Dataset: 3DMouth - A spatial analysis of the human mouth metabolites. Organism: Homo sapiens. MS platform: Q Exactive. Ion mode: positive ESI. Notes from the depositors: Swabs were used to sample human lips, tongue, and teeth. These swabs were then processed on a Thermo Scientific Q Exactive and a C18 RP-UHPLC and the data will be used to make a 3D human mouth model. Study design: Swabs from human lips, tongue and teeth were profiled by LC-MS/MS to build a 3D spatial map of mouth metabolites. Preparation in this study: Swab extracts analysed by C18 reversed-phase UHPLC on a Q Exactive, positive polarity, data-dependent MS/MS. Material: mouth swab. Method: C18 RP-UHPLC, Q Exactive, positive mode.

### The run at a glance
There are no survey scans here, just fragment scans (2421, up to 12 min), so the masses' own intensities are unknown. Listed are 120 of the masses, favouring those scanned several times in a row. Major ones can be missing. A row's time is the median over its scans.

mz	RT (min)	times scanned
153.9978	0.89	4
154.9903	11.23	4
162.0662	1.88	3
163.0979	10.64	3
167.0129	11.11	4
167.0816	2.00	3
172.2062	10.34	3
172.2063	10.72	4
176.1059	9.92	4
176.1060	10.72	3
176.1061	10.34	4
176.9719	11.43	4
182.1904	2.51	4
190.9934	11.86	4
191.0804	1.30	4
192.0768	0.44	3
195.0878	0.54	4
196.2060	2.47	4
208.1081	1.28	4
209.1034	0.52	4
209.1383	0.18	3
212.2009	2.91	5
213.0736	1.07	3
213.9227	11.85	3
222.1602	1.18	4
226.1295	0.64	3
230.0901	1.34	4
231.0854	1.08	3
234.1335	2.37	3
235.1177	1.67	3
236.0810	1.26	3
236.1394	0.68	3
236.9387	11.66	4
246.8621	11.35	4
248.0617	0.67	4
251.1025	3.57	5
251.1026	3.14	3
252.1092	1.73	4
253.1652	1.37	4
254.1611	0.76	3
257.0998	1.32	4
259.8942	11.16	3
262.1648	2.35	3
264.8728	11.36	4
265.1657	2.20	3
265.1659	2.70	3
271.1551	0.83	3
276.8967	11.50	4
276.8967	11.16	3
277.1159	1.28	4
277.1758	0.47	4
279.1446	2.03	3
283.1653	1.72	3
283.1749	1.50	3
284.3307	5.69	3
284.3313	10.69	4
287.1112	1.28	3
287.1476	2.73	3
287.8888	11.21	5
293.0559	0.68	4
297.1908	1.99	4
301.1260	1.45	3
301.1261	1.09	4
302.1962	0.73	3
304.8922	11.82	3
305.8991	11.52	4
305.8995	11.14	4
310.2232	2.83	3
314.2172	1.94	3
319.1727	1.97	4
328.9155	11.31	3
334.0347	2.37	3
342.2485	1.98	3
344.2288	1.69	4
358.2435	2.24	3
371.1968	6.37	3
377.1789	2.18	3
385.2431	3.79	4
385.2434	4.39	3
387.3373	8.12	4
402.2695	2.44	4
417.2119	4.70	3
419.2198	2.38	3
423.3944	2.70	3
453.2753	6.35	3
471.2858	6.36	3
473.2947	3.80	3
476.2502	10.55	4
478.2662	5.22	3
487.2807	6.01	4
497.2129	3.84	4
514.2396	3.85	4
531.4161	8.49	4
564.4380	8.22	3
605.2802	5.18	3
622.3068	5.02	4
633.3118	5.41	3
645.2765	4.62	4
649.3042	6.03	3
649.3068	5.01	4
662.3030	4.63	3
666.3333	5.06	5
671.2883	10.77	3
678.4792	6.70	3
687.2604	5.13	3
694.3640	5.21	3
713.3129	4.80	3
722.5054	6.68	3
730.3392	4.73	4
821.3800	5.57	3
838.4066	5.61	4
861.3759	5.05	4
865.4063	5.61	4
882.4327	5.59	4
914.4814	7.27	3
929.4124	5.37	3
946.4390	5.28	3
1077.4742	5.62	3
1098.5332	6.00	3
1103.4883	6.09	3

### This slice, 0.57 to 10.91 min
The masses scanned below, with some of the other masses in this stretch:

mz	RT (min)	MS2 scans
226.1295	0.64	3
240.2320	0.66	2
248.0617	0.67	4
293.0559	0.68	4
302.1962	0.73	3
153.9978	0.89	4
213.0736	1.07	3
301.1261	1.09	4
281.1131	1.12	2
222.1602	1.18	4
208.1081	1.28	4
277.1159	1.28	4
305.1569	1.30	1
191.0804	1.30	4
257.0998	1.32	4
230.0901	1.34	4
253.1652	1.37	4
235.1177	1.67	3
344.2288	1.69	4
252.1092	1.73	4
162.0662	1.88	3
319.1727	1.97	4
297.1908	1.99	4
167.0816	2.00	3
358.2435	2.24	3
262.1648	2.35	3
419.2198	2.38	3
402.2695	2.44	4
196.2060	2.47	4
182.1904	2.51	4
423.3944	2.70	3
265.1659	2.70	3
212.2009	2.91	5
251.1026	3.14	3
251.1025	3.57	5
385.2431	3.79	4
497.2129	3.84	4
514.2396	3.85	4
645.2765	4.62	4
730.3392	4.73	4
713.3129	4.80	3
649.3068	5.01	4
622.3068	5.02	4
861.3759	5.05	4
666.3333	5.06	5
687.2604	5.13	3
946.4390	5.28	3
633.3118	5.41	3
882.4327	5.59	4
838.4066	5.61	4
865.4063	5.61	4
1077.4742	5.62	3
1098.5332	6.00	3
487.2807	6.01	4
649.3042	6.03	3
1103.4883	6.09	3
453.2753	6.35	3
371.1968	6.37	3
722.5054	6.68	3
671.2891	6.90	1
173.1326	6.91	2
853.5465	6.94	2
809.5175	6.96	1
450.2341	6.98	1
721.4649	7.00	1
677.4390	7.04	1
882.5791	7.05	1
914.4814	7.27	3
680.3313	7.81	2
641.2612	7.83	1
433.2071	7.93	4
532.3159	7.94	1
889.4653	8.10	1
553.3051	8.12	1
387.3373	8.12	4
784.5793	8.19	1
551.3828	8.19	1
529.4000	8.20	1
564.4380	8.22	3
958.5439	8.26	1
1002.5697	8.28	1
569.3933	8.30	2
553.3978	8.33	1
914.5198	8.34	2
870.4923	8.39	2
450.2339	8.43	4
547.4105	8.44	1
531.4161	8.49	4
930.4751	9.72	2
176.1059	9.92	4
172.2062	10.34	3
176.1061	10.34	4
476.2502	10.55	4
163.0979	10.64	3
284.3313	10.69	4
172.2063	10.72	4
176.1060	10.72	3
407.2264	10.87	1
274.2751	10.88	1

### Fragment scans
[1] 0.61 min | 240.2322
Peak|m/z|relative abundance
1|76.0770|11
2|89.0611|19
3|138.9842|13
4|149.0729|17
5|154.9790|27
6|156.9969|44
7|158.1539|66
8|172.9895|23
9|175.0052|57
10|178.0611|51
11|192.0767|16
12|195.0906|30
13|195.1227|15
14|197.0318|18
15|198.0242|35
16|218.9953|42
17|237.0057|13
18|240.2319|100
Likely formula C15H29NO ([M+H]+, ion C15H30NO+). Much of the strong signal is not assigned to this ion.

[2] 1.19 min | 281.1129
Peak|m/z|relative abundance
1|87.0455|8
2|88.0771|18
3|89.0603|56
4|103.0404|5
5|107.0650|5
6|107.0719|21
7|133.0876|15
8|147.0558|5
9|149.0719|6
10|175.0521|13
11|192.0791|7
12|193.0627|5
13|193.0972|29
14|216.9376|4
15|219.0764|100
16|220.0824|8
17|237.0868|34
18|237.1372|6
Best ion formula, uncertain: C13H17N2O5+. This scan alone may not settle the call.
Ranked candidates for C13H18N2O6 [M+H-H2O]+:
  Cc1ccc(NC(=O)OCCO)cc1NC(=O)OCCO (16%)
  not listed (84%)
Peaks:
  237.0868 C11H13N2O4+ (C2H4O lost)
  219.0764 C11H11N2O3+ (C2H6O2 lost)
  193.0972 C10H13N2O2+ (C3H4O3 lost)
  193.0627 C9H9N2O3+ (C4H8O2 lost)
  175.0521 C9H7N2O2+ (C4H10O3 lost)
  149.0719 C8H9N2O+ (C5H8O4 lost)
  147.0558 C8H7N2O+ (C5H10O4 lost)
  107.0719 C4H11O3+ (C9H6N2O2 lost)
  103.0404 C4H7O3+ (C9H10N2O2 lost)
  89.0603 C4H9O2+ (C9H8N2O3 lost)
  88.0771 C4H10NO+ (C9H7NO4 lost)
  87.0455 C4H7O2+ (C9H10N2O3 lost)

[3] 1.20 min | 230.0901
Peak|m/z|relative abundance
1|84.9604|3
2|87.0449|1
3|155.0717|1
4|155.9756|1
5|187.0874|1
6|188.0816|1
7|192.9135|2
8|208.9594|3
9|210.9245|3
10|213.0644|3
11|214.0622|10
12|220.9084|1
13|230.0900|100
Composition C10H13N3NaO2+; not identified further. Another ion of the same compound would help confirm this.

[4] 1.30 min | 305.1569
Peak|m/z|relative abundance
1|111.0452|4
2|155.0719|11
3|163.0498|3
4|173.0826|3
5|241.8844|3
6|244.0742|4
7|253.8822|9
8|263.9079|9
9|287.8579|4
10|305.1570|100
Composition C12H26NaO7+; not identified further. Another ion of the same compound would help confirm this.

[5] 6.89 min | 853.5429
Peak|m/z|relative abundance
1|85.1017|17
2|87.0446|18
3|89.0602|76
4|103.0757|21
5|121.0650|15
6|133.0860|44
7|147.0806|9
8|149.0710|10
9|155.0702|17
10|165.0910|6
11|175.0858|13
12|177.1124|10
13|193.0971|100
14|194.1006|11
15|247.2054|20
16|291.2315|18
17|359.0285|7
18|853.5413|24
Small ions: 89.0602 C4H9O2+, 87.0446 C4H7O2+, 85.1017 C6H13+. Commonly read as 89.0602 (polyethylene glycol unit), though other structures fit.

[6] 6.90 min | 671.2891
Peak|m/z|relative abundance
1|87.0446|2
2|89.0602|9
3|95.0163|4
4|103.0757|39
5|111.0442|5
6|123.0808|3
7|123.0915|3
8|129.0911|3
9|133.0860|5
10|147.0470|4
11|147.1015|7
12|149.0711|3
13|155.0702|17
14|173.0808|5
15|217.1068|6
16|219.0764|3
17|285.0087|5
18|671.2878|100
Small ions: 89.0602 C4H9O2+, 87.0446 C4H7O2+. Commonly read as 89.0602 (polyethylene glycol unit), though other structures fit.

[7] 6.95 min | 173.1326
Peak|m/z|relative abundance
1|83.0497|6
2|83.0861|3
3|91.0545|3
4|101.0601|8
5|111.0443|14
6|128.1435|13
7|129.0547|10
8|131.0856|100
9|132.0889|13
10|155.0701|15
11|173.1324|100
Best ion formula, uncertain: C13H17+.
Peaks:
  173.1324 C13H17+ precursor
  131.0856 C10H11+ (C3H6 lost)

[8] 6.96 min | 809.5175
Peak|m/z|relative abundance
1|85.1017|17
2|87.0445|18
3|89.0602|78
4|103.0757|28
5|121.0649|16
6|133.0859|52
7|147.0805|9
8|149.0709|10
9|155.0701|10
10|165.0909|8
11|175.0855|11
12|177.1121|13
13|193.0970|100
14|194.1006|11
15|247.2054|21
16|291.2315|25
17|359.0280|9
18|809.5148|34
Small ions: 89.0602 C4H9O2+, 87.0445 C4H7O2+, 85.1017 C6H13+. Commonly read as 89.0602 (polyethylene glycol unit), though other structures fit.

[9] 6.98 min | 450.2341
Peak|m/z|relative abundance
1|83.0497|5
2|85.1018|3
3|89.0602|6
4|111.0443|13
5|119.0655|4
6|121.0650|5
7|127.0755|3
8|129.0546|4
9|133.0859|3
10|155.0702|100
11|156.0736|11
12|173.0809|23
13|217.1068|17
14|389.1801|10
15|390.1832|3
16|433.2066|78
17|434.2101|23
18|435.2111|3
[M+NH4]+ of C20H32O10, probably 1,4,7,14,17,20-hexaoxacyclohexacosane-8,13,21,26-tetrone, O=C1CCCCC(=O)OCCOCCOC(=O)CCCCC(=O)OCCOCCO1. Class: Carboxylic acids and derivatives.
Ranked candidates for C20H32O10 [M+NH4]+:
  1,4,7,14,17,20-hexaoxacyclohexacosane-8,13,21,26-tetrone, O=C1CCCCC(=O)OCCOCCOC(=O)CCCCC(=O)OCCOCCO1 (74%)
  not listed (26%)
Peaks:
  433.2066 C20H33O10+ (NH3 lost)
  389.1801 C18H29O9+ (C2H7NO lost)
  217.1068 C10H17O5+
  129.0546 C6H9O3+
  121.0650 C8H9O+
  111.0443 C6H7O2+
  89.0602 C4H9O2+
  83.0497 C5H7O+

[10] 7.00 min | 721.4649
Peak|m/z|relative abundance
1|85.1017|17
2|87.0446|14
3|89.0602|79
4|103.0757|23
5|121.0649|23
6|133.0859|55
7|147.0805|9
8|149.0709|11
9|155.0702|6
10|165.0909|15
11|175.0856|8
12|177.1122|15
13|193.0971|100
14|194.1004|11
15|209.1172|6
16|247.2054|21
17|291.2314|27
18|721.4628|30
Small ions: 89.0602 C4H9O2+, 87.0446 C4H7O2+, 85.1017 C6H13+. Commonly read as 89.0602 (polyethylene glycol unit), though other structures fit.

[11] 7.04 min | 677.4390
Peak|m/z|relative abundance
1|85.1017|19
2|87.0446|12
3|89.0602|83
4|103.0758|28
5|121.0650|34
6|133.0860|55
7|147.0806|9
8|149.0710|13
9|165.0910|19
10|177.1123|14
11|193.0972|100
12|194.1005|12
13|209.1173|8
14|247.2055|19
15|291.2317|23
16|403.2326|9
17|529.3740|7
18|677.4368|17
Small ions: 89.0602 C4H9O2+, 87.0446 C4H7O2+, 85.1017 C6H13+. Commonly read as 89.0602 (polyethylene glycol unit), though other structures fit.

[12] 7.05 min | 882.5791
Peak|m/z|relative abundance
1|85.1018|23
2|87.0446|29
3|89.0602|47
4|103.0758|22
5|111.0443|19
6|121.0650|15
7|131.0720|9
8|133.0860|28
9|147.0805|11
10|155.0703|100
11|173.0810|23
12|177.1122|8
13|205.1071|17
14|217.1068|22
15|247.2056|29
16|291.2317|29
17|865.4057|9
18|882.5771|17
Likely formula C44H80O16 ([M+NH4]+, ion C44H84NO16+).
Ranked candidates for C44H80O16 [M+NH4]+:
  CCCCCCCCCc1ccc(OCCOCCOCCOCCOCCOCCOCCOCCOCCOCCOCCOCCOCCOCCC(=O)O)cc1 (in silico) (17%)
  not listed (83%)
Peaks:
  882.5771 C44H84NO16+ precursor
  291.2317 C19H31O2+
  247.2056 C17H27O+
  217.1068 C10H17O5+
  205.1071 C9H17O5+
  177.1122 C8H17O4+
  147.0805 C10H11O+
  131.0720 C6H11O3+
  121.0650 C8H9O+
  111.0443 C6H7O2+
  103.0758 C5H11O2+
  89.0602 C4H9O2+
  87.0446 C4H7O2+
  85.1018 C6H13+

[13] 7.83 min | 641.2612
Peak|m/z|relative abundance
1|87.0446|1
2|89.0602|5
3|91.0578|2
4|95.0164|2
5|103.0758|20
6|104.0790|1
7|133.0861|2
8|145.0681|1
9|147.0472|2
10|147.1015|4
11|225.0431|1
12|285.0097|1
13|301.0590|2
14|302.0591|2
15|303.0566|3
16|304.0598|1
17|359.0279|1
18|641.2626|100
Ranked ion formulas (unconfirmed): C29H46NaO12S+, score 0.09. Small ions: 89.0602 C4H9O2+, 87.0446 C4H7O2+. Commonly read as 89.0602 (polyethylene glycol unit), though other structures fit.

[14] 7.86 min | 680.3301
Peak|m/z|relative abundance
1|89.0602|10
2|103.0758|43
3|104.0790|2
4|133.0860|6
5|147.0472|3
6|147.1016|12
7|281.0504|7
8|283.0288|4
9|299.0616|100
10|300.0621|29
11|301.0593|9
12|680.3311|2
Likely siloxane background ion.

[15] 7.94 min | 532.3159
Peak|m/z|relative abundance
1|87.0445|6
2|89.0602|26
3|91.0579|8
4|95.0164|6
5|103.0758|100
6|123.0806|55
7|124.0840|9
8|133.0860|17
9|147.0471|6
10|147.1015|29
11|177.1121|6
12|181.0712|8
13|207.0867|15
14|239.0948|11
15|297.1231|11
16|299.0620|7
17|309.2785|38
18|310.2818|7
Best ion formula, uncertain: C26H46NO10+. This spectrum alone may not be enough to confirm it.
Peaks:
  309.2785 C20H37O2+
  207.0867 C8H15O6+
  181.0712 C6H13O6+
  177.1121 C8H17O4+
  147.1015 C7H15O3+
  123.0806 C8H11O+
  103.0758 C5H11O2+
  89.0602 C4H9O2+
  87.0445 C4H7O2+

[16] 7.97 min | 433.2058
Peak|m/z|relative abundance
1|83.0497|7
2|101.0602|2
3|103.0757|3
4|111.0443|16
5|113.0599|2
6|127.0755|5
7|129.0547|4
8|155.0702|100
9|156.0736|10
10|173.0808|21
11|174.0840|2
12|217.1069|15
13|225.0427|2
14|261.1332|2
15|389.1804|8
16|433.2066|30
Tentatively 1,4,7,14,17,20-hexaoxacyclohexacosane-8,13,21,26-tetrone, O=C1CCCCC(=O)OCCOCCOC(=O)CCCCC(=O)OCCOCCO1 (C20H32O10, [M+H]+). Class: Carboxylic acids and derivatives.
Ranked candidates for C20H32O10 [M+H]+:
  1,4,7,14,17,20-hexaoxacyclohexacosane-8,13,21,26-tetrone, O=C1CCCCC(=O)OCCOCCOC(=O)CCCCC(=O)OCCOCCO1 (67%)
  not listed (33%)
Peaks:
  433.2066 C20H33O10+ precursor
  389.1804 C18H29O9+ (C2H4O lost)
  217.1069 C10H17O5+
  129.0547 C6H9O3+
  127.0755 C7H11O2+
  111.0443 C6H7O2+
  83.0497 C5H7O+

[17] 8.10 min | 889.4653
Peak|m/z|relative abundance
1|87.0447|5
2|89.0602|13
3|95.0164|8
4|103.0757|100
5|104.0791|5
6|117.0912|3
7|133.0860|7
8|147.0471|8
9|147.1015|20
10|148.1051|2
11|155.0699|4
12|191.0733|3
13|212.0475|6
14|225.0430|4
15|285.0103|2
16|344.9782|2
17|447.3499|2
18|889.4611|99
Small ions: 89.0602 C4H9O2+, 87.0447 C4H7O2+.

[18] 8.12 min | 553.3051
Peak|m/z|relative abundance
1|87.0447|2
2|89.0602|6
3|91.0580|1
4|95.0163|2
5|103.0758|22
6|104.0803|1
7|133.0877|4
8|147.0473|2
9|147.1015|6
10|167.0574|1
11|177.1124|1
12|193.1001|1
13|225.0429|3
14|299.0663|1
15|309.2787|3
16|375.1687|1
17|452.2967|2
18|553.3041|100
Small ions: 89.0602 C4H9O2+, 87.0447 C4H7O2+. Commonly read as 89.0602 (polyethylene glycol unit), though other structures fit.

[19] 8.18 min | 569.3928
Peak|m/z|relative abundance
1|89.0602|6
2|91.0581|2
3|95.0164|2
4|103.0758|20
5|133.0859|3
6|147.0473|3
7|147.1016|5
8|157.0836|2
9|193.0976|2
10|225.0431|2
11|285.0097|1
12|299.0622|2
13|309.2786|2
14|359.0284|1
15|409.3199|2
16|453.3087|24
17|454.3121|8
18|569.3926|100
Best ion formula, uncertain: C32H54N2NaO5+. Another ion of the same compound would help confirm this.
Peaks:
  569.3926 C32H54N2NaO5+ precursor
  453.3087 C26H42N2NaO3+ (C6H12O2 lost)
  193.0976 C10H13N2O2+
  157.0836 C6H14NaO3+
  147.1016 C7H15O3+
  103.0758 C5H11O2+

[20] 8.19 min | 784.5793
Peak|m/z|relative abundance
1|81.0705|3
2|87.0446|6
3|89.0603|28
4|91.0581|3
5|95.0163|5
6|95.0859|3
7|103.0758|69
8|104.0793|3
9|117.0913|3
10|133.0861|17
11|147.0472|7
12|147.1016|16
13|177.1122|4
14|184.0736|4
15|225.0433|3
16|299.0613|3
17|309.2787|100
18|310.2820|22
Likely formula C40H78O13 ([M+NH4]+, ion C40H82NO13+).
Ranked candidates for C40H78O13 [M+NH4]+:
  CCCCCCCCC=CCCCCCCCC(=O)OCCOCCOCCOCCOCCOCCOCCOCCOCCOCCOCCO (in silico) (11%)
  not listed (89%)
Peaks:
  309.2787 C20H37O2+
  177.1122 C8H17O4+
  147.1016 C7H15O3+
  103.0758 C5H11O2+
  89.0603 C4H9O2+
  87.0446 C4H7O2+

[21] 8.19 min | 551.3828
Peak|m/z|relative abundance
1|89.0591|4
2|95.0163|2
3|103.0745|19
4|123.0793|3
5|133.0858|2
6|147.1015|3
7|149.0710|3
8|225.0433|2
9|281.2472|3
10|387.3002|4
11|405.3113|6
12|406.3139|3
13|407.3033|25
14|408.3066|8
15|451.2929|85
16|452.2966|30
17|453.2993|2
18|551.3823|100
Best ion formula, uncertain: C32H52N2NaO4+. Another ion of the same compound would help confirm this.
Peaks:
  551.3823 C32H52N2NaO4+ precursor
  451.2929 C26H40N2NaO3+ (C6H12O lost)
  407.3033 C25H40N2NaO+ (C7H12O3 lost)
  103.0745 C5H11O2+

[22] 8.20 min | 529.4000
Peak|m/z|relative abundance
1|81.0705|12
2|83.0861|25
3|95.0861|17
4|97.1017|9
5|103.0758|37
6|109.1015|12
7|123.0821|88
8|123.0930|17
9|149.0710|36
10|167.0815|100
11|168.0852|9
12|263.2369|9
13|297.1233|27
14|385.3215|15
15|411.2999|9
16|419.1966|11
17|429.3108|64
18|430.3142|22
Best ion formula, uncertain: C32H53N2O4+.
Peaks:
  429.3108 C26H41N2O3+ (C6H12O lost)
  411.2999 C26H39N2O2+ (C6H14O2 lost)
  385.3215 C25H41N2O+ (C7H12O3 lost)
  263.2369 C18H31O+
  167.0815 C8H11N2O2+
  149.0710 C8H9N2O+
  123.0930 C7H11N2+
  123.0821 C8H11O+
  109.1015 C8H13+
  103.0758 C5H11O2+
  97.1017 C7H13+
  95.0861 C7H11+
  83.0861 C6H11+
  81.0705 C6H9+

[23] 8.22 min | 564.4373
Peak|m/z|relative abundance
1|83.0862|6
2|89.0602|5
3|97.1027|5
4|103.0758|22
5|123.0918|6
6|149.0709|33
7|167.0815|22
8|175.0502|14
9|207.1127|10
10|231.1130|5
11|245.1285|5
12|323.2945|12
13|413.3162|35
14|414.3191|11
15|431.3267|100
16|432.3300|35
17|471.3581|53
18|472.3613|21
Best ion formula, uncertain: C32H58N3O5+. Another ion of the same compound would help confirm this.
Peaks:
  471.3581 C29H47N2O3+
  431.3267 C26H43N2O3+ (C6H15NO2 lost)
  323.2945 C21H39O2+
  245.1285 C14H17N2O2+
  231.1130 C13H15N2O2+
  207.1127 C11H15N2O2+
  175.0502 C9H7N2O2+
  167.0815 C8H11N2O2+
  149.0709 C8H9N2O+
  123.0918 C7H11N2+
  103.0758 C5H11O2+
  97.1027 C7H13+
  83.0862 C6H11+

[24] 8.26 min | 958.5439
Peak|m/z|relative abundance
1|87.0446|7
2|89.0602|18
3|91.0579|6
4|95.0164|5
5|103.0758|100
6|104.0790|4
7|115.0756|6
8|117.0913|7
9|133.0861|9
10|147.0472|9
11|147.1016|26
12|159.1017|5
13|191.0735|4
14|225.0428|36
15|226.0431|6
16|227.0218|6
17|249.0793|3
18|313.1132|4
Small ions: 89.0602 C4H9O2+, 87.0446 C4H7O2+. Commonly read as 89.0602 (polyethylene glycol unit), though other structures fit.

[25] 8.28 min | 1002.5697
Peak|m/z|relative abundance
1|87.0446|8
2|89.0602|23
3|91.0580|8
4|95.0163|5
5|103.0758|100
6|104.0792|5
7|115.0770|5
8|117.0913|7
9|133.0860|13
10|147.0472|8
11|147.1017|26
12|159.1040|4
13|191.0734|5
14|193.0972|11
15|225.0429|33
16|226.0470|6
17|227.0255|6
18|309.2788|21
Small ions: 115.0770 C6H11O2+, 89.0602 C4H9O2+, 87.0446 C4H7O2+. Commonly read as 89.0602 (polyethylene glycol unit), though other structures fit.

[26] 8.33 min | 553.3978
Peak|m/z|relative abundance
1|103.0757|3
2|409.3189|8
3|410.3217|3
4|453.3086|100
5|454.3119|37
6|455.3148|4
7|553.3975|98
Likely formula C32H54N2O4 ([M+Na]+, ion C32H54N2NaO4+). Another ion of the same compound would help confirm this.
Peaks:
  553.3975 C32H54N2NaO4+ precursor
  453.3086 C26H42N2NaO3+ (C6H12O lost)
  409.3189 C25H42N2NaO+ (C7H12O3 lost)

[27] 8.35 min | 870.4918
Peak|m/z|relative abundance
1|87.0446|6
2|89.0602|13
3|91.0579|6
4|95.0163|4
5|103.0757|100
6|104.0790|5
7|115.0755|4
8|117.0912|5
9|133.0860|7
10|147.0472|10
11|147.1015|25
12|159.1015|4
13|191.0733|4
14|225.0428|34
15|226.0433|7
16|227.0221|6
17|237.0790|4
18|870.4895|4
Small ions: 89.0602 C4H9O2+, 87.0446 C4H7O2+.

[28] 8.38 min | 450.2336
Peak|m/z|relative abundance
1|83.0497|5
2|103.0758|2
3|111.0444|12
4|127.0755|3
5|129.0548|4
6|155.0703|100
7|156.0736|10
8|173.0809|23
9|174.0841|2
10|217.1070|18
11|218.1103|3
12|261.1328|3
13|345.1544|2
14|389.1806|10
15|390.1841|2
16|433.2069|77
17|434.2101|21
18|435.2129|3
[M+NH4]+ of C20H32O10, probably 1,4,7,14,17,20-hexaoxacyclohexacosane-8,13,21,26-tetrone, O=C1CCCCC(=O)OCCOCCOC(=O)CCCCC(=O)OCCOCCO1. Class: Carboxylic acids and derivatives.
Ranked candidates for C20H32O10 [M+NH4]+:
  1,4,7,14,17,20-hexaoxacyclohexacosane-8,13,21,26-tetrone, O=C1CCCCC(=O)OCCOCCOC(=O)CCCCC(=O)OCCOCCO1 (74%)
  not listed (26%)
Peaks:
  433.2069 C20H33O10+ (NH3 lost)
  389.1806 C18H29O9+ (C2H7NO lost)
  217.1070 C10H17O5+
  129.0548 C6H9O3+
  111.0444 C6H7O2+
  83.0497 C5H7O+

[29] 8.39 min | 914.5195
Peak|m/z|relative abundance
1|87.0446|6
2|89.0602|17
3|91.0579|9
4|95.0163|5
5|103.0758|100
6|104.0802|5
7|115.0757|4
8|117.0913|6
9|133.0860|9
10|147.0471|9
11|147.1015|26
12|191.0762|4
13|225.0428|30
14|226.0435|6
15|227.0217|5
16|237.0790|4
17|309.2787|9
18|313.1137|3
Small ions: 89.0602 C4H9O2+, 87.0446 C4H7O2+. Commonly read as 89.0602 (polyethylene glycol unit), though other structures fit.

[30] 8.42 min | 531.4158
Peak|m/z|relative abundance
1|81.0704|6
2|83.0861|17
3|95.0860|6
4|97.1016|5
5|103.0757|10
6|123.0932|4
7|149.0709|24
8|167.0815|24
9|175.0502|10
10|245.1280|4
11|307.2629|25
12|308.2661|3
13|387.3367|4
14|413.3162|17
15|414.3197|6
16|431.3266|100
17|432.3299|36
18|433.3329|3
Likely formula C32H54N2O4 ([M+H]+, ion C32H55N2O4+).
Peaks:
  431.3266 C26H43N2O3+ (C6H12O lost)
  413.3162 C26H41N2O2+ (C6H14O2 lost)
  175.0502 C9H7N2O2+
  167.0815 C8H11N2O2+
  149.0709 C8H9N2O+
  103.0757 C5H11O2+
  97.1016 C7H13+
  95.0860 C7H11+
  83.0861 C6H11+
  81.0704 C6H9+

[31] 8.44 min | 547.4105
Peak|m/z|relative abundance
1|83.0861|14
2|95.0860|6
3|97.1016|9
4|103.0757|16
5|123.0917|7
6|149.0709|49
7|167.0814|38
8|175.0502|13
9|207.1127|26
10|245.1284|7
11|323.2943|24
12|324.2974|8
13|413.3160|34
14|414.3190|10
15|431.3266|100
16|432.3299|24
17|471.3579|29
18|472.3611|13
Best ion formula, uncertain: C32H55N2O5+.
Peaks:
  471.3579 C29H47N2O3+ (C3H8O2 lost)
  431.3266 C26H43N2O3+ (C6H12O2 lost)
  413.3160 C26H41N2O2+ (C6H14O3 lost)
  323.2943 C21H39O2+
  245.1284 C14H17N2O2+
  207.1127 C11H15N2O2+
  175.0502 C9H7N2O2+
  167.0814 C8H11N2O2+
  149.0709 C8H9N2O+
  123.0917 C7H11N2+
  103.0757 C5H11O2+
  97.1016 C7H13+
  95.0860 C7H11+
  83.0861 C6H11+

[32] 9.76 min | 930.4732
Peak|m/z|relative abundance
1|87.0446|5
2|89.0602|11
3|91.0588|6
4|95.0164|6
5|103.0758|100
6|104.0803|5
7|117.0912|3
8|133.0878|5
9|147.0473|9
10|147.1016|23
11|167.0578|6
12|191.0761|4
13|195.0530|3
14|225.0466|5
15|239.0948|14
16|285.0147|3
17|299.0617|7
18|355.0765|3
Small ions: 89.0602 C4H9O2+, 87.0446 C4H7O2+.

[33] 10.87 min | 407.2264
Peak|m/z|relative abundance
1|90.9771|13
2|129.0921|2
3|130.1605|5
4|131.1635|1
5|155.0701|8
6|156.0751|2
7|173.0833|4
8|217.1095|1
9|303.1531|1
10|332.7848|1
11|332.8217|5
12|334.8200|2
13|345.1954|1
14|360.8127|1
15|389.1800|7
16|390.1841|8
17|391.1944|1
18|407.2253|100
Best ion formula, uncertain: C17H36NaO9+. Another ion of the same compound would help confirm this.

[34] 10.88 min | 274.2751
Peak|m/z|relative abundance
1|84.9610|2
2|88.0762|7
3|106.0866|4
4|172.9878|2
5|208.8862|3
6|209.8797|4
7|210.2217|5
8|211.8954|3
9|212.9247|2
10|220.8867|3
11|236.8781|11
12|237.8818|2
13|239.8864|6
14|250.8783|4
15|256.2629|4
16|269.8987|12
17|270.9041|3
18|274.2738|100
Composition C16H36NO2+; not identified further. This scan alone may not settle the call.

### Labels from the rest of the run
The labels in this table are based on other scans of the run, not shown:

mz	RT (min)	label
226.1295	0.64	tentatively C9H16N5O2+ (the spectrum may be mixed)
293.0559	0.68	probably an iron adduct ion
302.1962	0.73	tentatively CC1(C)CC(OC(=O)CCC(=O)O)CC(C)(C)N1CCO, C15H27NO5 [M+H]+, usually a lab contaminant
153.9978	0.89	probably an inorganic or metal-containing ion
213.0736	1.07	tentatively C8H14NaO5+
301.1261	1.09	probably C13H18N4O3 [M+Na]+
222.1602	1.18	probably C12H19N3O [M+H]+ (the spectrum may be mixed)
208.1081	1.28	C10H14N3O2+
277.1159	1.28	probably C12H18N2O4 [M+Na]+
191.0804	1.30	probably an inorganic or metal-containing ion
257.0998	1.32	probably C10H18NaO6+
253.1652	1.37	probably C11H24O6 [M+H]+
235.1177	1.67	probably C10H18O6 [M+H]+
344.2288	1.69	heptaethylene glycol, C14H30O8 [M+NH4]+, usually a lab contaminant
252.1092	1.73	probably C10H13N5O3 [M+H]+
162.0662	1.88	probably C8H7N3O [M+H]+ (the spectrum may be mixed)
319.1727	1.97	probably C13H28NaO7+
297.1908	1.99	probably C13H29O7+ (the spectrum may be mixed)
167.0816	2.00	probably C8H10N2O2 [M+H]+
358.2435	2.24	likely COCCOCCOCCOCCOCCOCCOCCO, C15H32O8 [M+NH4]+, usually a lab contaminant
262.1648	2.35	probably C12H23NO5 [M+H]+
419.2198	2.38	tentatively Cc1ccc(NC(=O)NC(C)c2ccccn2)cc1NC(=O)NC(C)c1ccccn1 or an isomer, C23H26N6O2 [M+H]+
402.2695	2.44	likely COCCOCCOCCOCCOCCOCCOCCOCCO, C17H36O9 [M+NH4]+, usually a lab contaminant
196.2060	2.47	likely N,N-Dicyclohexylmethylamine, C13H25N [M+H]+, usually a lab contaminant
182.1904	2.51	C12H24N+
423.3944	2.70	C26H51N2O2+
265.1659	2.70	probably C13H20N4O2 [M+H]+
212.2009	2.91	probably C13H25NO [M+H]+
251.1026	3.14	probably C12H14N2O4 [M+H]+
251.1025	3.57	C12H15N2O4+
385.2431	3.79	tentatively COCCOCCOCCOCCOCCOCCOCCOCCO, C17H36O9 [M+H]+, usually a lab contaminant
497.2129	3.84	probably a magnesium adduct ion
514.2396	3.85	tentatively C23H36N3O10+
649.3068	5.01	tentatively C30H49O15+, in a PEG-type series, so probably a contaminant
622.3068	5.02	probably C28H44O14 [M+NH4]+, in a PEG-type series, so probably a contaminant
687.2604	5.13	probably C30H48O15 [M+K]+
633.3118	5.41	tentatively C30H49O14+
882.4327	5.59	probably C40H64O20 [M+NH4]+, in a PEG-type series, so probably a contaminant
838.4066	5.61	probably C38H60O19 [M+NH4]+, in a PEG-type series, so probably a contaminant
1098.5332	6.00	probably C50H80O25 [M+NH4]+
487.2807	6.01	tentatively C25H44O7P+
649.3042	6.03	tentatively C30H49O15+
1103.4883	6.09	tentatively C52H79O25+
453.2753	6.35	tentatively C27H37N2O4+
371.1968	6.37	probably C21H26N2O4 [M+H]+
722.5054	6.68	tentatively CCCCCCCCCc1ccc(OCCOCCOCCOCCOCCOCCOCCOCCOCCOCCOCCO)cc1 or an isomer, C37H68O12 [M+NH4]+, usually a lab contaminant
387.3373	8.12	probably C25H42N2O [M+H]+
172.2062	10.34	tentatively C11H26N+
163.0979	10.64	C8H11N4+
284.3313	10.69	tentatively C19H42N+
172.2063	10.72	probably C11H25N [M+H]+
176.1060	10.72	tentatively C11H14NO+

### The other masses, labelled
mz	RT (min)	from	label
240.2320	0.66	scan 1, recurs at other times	probably C15H29NO [M+H]+ (the spectrum may be mixed) (perhaps background, or a peak's tail)
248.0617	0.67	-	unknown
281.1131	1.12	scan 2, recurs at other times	tentatively C13H17N2O5+ (perhaps background, or a peak's tail)
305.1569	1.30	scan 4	probably C12H26NaO7+
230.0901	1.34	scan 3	probably C10H13N3NaO2+
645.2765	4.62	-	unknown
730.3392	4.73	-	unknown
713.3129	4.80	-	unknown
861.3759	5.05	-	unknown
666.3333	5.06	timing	probably [M+NH4]+ of the molecule that gives 687.2604 (C30H48O15)
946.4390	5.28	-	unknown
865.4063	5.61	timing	probably [M+H]+ of the molecule that gives 882.4327 (C40H64O20), in a PEG-type series, so probably a contaminant
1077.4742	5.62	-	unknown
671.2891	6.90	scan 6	unknown
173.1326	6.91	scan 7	tentatively C13H17+
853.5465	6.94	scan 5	unknown
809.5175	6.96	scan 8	unknown
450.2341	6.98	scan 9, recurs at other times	likely 1,4,7,14,17,20-hexaoxacyclohexacosane-8,13,21,26-tetrone, C20H32O10 [M+NH4]+, usually a lab contaminant (perhaps background, or a peak's tail)
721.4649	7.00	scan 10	unknown
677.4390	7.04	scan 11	unknown
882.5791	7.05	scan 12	probably C44H80O16 [M+NH4]+, in a PEG-type series, so probably a contaminant
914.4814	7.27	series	likely an ethoxylated polymer, one of a series with steps of C2H4O
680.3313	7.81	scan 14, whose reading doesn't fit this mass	likely an ethoxylated polymer, one of a series with steps of C2H4O
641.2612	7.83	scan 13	unknown
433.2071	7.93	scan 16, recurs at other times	tentatively 1,4,7,14,17,20-hexaoxacyclohexacosane-8,13,21,26-tetrone, C20H32O10 [M+H]+, usually a lab contaminant (perhaps background, or a peak's tail)
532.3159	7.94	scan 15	tentatively C26H46NO10+, in a PEG-type series, so probably a contaminant
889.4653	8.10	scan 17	unknown
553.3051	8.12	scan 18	unknown
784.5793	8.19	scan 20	probably C40H78O13 [M+NH4]+
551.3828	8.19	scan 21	tentatively C32H52N2NaO4+
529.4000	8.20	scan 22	tentatively C32H53N2O4+
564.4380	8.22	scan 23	tentatively C32H58N3O5+
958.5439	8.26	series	likely an ethoxylated polymer, one of a series with steps of C2H4O
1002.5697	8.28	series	likely an ethoxylated polymer, one of a series with steps of C2H4O
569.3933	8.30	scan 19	tentatively C32H54N2NaO5+
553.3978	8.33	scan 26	probably C32H54N2O4 [M+Na]+
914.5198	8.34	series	likely an ethoxylated polymer, one of a series with steps of C2H4O
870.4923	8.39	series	likely an ethoxylated polymer, one of a series with steps of C2H4O
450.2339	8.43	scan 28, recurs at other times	likely 1,4,7,14,17,20-hexaoxacyclohexacosane-8,13,21,26-tetrone, C20H32O10 [M+NH4]+, usually a lab contaminant (perhaps background, or a peak's tail)
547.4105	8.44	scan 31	tentatively C32H55N2O5+
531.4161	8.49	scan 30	probably C32H54N2O4 [M+H]+
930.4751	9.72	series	likely an ethoxylated polymer, one of a series with steps of C2H4O
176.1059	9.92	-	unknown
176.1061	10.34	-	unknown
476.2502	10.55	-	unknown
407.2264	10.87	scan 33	tentatively C17H36NaO9+
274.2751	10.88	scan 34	probably C16H36NO2+

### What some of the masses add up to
- At 5.13 min, 2 masses probably come from one molecule, C30H48O15: 687.2604 [M+K]+ and 666.3333 [M+NH4]+.
- At 5.59 min, 2 masses probably come from one molecule, C40H64O20, in a PEG-type series, so probably a contaminant: 882.4327 [M+NH4]+ and 865.4063 [M+H]+.